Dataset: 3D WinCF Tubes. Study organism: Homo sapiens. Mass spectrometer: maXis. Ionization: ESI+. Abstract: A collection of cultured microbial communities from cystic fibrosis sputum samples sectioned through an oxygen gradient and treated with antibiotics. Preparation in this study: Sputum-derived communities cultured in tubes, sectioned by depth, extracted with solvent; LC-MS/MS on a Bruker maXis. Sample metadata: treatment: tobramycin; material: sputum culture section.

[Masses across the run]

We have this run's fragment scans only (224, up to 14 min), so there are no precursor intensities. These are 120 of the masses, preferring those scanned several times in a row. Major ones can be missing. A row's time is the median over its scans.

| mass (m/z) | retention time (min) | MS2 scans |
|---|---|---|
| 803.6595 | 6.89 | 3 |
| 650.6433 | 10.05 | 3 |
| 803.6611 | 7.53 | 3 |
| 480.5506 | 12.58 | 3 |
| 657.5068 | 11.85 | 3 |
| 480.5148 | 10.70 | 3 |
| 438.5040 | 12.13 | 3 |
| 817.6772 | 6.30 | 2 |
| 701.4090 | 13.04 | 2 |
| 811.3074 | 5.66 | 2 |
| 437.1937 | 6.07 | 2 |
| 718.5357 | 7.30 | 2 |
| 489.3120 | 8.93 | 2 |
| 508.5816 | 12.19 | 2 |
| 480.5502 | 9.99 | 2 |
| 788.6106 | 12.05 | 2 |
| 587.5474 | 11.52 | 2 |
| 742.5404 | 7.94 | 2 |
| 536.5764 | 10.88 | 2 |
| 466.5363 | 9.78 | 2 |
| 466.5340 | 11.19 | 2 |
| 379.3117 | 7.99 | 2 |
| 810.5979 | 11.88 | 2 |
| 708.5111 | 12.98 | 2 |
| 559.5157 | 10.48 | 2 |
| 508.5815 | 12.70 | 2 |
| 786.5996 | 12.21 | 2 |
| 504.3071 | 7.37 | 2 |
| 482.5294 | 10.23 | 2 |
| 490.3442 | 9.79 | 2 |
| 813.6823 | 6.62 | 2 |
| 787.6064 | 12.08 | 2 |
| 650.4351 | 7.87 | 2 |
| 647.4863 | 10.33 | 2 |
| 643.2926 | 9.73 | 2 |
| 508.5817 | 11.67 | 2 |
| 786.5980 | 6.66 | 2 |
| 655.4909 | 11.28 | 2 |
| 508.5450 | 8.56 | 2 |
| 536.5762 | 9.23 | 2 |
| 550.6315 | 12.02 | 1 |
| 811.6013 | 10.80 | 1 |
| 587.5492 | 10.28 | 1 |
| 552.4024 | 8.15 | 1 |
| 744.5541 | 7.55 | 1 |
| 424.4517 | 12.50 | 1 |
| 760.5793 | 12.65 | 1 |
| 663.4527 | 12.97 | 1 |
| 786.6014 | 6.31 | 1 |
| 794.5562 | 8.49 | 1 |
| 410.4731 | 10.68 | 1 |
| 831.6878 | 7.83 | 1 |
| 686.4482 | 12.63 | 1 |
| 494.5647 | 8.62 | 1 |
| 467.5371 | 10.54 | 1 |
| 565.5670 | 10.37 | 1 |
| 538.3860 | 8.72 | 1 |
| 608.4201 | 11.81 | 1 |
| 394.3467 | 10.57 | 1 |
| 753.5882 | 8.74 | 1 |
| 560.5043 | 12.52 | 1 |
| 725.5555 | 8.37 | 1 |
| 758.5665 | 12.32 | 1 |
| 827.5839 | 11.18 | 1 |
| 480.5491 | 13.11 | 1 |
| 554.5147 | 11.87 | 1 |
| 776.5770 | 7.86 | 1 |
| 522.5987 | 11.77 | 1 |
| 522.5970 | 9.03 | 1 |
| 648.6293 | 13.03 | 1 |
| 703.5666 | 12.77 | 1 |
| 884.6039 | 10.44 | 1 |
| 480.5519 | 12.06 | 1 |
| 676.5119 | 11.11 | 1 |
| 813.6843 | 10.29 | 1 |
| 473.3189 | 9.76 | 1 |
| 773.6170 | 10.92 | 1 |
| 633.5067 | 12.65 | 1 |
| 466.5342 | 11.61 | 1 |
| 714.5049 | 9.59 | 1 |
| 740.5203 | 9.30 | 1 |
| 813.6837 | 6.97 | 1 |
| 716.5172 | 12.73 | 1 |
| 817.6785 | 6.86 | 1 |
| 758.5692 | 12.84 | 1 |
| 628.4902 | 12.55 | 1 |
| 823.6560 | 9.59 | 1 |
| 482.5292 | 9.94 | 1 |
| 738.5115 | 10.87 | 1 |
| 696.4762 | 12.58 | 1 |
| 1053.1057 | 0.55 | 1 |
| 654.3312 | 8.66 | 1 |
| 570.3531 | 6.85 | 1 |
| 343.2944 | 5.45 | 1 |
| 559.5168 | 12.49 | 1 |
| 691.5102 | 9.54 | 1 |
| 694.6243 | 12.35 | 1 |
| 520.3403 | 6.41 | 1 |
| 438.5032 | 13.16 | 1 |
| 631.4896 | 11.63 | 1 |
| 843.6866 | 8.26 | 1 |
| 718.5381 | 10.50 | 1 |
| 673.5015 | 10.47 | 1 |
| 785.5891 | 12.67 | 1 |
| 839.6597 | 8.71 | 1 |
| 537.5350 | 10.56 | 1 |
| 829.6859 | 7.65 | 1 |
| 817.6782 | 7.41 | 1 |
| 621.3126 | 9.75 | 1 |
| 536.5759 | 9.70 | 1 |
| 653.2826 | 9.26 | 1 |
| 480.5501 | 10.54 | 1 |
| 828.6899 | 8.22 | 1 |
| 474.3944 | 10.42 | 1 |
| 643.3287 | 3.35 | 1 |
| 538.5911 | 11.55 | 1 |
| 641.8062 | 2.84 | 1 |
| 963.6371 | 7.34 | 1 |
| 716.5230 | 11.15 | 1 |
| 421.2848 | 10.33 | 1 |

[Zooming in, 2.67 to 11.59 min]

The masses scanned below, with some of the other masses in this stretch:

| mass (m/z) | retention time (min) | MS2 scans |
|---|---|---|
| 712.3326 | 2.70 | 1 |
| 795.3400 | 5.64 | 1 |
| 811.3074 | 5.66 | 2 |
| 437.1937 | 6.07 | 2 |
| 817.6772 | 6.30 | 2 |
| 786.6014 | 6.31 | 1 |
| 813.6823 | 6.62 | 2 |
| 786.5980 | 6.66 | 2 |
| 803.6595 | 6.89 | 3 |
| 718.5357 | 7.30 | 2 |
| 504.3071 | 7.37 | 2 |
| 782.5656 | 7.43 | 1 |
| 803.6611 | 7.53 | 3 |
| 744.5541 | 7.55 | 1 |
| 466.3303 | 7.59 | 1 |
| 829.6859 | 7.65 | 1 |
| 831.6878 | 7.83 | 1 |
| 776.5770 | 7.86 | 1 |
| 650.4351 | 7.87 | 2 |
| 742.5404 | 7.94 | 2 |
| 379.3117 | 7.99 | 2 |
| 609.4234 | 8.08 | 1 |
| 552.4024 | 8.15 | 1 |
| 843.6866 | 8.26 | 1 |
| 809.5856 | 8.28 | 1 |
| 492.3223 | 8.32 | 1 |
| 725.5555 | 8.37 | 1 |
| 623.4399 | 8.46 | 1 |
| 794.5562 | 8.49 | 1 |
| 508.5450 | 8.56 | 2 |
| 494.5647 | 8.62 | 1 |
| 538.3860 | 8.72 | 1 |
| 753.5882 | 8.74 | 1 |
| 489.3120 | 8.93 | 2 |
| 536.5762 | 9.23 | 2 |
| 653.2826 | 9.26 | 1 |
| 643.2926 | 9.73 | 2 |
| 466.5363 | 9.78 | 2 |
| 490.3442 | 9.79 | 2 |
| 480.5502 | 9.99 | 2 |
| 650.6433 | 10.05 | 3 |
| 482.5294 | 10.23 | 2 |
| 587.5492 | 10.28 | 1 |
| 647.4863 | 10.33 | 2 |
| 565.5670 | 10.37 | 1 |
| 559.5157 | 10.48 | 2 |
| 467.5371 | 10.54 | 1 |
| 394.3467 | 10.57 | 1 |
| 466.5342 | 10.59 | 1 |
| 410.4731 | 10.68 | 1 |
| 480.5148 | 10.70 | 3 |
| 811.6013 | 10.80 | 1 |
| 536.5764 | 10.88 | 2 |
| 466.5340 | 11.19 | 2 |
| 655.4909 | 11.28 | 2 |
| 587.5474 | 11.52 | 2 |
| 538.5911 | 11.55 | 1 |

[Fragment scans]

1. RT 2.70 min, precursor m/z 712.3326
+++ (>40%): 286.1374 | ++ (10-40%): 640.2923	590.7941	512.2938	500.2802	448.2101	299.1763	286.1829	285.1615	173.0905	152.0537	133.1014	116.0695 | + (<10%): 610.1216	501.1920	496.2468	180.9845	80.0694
Small ions: 133.1014 C10H13+, 116.0695 C5H10NO2+.

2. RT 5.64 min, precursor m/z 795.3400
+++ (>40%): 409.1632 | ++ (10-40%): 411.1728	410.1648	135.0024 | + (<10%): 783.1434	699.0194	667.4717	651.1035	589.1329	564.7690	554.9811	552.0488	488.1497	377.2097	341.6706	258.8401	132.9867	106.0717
Tentative composition C44H52NaO12+. This ion alone may not settle the call.

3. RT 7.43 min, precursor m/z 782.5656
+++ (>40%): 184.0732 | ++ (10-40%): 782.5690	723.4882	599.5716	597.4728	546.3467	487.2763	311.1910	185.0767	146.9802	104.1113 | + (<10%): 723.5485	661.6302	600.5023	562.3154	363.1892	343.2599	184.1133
Precursor loses C3H9N to 723.4882. Assigned product ions: 723.4882 C41H72O8P+, 599.5716 C41H75O2+. Likely the lipid PC 36:4 (C44H80NO8P, [M+H]+).

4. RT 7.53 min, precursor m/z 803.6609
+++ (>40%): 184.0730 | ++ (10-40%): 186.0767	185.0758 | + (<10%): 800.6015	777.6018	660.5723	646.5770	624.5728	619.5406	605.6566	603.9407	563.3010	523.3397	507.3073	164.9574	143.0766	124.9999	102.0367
Tentative composition C45H92N2O7P+. Class: Glycerophospholipids.

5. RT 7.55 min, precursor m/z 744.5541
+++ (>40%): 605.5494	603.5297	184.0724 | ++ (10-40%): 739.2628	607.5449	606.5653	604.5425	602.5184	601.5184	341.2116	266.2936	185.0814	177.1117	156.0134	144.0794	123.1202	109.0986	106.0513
Precursor loses C2H8NO4P to 603.5297. Tentative composition C41H79NO8P+.

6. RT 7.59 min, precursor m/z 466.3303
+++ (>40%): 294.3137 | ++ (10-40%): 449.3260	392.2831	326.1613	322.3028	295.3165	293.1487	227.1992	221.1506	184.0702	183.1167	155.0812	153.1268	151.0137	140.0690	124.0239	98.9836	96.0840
Tentatively the lipid LPE O-18:1 (C23H48NO6P, [M+H]+). A better scan would help confirm this.

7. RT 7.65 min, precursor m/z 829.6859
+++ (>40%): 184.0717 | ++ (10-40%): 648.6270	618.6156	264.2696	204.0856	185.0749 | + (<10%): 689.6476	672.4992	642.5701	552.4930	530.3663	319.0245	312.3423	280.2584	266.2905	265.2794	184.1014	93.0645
Tentative composition C47H94N2O7P+. A better scan would help confirm this.

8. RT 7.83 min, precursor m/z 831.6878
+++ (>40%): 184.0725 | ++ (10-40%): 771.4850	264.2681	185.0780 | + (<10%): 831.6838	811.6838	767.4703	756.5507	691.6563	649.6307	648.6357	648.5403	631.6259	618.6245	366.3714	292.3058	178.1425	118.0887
Tentative composition C47H96N2O7P+.

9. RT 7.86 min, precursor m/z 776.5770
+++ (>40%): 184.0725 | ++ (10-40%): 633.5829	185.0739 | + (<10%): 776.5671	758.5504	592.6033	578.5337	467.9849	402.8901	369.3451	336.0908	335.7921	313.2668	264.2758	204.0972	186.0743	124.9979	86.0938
Likely the lipid PC 34:1;O (C42H82NO9P, [M+H]+).

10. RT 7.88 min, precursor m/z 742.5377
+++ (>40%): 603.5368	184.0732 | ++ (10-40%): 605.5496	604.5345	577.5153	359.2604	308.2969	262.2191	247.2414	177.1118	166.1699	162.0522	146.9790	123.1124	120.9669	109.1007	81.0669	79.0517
Assigned product ions: 605.5496 C39H73O4+, 603.5368 C39H71O4+. Tentative composition C41H77NO8P+.

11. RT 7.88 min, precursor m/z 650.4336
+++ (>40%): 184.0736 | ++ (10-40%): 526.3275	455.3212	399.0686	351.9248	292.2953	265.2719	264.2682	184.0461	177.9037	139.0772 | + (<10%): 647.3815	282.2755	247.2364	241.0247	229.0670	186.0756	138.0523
Tentatively the lipid PC 25:1;O (C33H64NO9P, [M+H]+). A better scan would help confirm this.

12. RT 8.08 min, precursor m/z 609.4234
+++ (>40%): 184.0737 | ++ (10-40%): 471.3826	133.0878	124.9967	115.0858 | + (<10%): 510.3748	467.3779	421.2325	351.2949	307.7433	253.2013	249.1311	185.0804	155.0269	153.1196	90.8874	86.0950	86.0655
Likely the lipid PC 22:1 (C30H58NO8P, [M+NH4]+).

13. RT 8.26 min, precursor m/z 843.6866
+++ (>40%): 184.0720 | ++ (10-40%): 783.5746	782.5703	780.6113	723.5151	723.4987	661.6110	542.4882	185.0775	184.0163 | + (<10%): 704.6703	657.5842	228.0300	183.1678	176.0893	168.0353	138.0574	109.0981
Tentatively the lipid PC O-40:3 (C48H92NO7P, [M+NH4]+). A better scan would help confirm this.

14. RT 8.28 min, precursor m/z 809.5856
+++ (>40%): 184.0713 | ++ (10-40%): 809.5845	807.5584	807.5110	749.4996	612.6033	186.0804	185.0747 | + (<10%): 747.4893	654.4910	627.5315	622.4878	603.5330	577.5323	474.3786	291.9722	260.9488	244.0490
Tentative composition C45H82N2O8P+. A better scan would help confirm this.

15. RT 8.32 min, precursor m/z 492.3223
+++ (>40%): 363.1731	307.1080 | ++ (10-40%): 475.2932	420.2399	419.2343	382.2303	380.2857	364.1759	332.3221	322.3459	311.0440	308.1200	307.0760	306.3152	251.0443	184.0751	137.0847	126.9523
Precursor loses NH3 to 475.2932. Fragments: 475.2932 C30H39N2O3+, 419.2343 C26H31N2O3+, 307.1080 C18H15N2O3+. Tentative composition C30H42N3O3+.

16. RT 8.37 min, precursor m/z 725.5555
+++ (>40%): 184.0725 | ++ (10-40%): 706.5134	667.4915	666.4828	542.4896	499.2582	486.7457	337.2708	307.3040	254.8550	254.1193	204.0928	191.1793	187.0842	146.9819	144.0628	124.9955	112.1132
Precursor loses C3H9N to 666.4828. Assigned product ions: 666.4828 C38H69NO6P+, 542.4896 C36H64NO2+, 191.1793 C14H23+. Tentatively the lipid SM 36:4;O2 (C41H77N2O6P, [M+H]+).

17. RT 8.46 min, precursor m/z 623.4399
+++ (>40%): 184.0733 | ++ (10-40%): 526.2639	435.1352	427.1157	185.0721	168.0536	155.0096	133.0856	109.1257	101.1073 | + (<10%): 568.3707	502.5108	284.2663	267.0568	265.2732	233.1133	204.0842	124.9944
Likely the lipid PC 23:1 (C31H60NO8P, [M+NH4]+).

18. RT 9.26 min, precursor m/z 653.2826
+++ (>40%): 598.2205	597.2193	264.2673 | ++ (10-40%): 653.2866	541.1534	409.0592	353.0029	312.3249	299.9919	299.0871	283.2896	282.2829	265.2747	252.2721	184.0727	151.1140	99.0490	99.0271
Precursor loses C4H8 to 597.2193.

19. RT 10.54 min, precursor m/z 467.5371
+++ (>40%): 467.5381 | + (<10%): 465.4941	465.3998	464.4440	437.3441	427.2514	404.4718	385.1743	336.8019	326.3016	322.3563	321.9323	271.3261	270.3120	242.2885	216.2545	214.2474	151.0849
Tentative composition C32H68N+. The selected precursor is its M+1 isotope peak.

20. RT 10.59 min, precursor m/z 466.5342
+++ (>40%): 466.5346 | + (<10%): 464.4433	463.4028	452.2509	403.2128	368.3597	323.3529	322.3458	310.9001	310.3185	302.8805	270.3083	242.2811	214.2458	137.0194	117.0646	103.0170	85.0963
Tentative composition C32H68N+.

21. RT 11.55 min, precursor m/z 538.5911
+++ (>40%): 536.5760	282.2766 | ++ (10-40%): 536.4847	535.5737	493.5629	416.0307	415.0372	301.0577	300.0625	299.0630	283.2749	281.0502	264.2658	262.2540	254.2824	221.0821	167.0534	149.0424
Ranked ion formulas (unconfirmed): C36H76NO+ 0.29.

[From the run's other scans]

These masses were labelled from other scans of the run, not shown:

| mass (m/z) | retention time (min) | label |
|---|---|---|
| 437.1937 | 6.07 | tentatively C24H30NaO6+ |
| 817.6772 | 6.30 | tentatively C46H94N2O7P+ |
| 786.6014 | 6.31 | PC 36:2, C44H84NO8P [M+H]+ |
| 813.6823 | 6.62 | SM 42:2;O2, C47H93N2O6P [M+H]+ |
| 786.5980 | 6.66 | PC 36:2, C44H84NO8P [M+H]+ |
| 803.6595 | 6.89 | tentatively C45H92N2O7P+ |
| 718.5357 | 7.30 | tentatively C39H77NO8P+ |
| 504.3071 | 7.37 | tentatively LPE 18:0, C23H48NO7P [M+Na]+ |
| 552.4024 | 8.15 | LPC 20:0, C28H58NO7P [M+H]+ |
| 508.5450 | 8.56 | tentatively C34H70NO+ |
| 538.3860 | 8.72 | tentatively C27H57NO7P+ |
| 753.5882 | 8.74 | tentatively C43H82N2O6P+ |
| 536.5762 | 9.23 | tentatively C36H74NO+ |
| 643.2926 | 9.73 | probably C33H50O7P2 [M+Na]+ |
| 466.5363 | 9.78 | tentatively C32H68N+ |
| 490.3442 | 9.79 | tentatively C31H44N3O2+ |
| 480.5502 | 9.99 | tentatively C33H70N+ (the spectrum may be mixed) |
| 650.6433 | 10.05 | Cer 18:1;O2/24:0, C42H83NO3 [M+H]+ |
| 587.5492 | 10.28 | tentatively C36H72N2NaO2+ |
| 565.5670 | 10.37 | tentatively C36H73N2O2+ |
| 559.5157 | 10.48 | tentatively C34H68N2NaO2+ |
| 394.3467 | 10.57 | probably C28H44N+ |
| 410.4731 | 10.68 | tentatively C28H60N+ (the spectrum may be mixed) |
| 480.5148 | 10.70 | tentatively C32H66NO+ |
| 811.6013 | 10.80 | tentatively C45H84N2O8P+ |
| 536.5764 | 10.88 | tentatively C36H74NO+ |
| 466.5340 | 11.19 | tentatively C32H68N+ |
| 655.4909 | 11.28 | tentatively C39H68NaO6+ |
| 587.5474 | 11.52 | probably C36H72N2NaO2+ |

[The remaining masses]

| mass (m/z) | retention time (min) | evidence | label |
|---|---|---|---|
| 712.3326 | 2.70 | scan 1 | unknown |
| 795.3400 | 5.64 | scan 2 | tentatively C44H52NaO12+ |
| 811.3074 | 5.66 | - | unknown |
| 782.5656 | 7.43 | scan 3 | likely PC 36:4, C44H80NO8P [M+H]+ |
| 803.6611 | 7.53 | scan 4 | tentatively C45H92N2O7P+ |
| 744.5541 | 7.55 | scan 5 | tentatively C41H79NO8P+ |
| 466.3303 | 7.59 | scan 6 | tentatively LPE O-18:1, C23H48NO6P [M+H]+ |
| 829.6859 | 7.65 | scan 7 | tentatively C47H94N2O7P+ |
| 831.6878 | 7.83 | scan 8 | tentatively C47H96N2O7P+ |
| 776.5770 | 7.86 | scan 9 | likely PC 34:1;O, C42H82NO9P [M+H]+ |
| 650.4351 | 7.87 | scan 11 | tentatively PC 25:1;O, C33H64NO9P [M+H]+ |
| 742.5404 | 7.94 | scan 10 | tentatively C41H77NO8P+ |
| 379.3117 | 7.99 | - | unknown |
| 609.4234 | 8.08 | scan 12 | likely PC 22:1, C30H58NO8P [M+NH4]+ |
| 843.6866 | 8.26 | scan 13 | tentatively PC O-40:3, C48H92NO7P [M+NH4]+ |
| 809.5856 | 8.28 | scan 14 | tentatively C45H82N2O8P+ |
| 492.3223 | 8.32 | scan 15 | tentatively C30H42N3O3+ |
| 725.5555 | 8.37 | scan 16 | tentatively SM 36:4;O2, C41H77N2O6P [M+H]+ |
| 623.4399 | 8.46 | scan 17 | likely PC 23:1, C31H60NO8P [M+NH4]+ |
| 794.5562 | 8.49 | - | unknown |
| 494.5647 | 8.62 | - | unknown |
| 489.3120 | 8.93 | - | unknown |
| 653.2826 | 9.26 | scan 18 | unknown |
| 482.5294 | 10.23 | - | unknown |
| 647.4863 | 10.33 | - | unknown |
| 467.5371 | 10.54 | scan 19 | perhaps an isotope peak of C32H68N+ |
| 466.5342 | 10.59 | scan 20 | tentatively C32H68N+ |
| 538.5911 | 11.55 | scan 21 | unknown |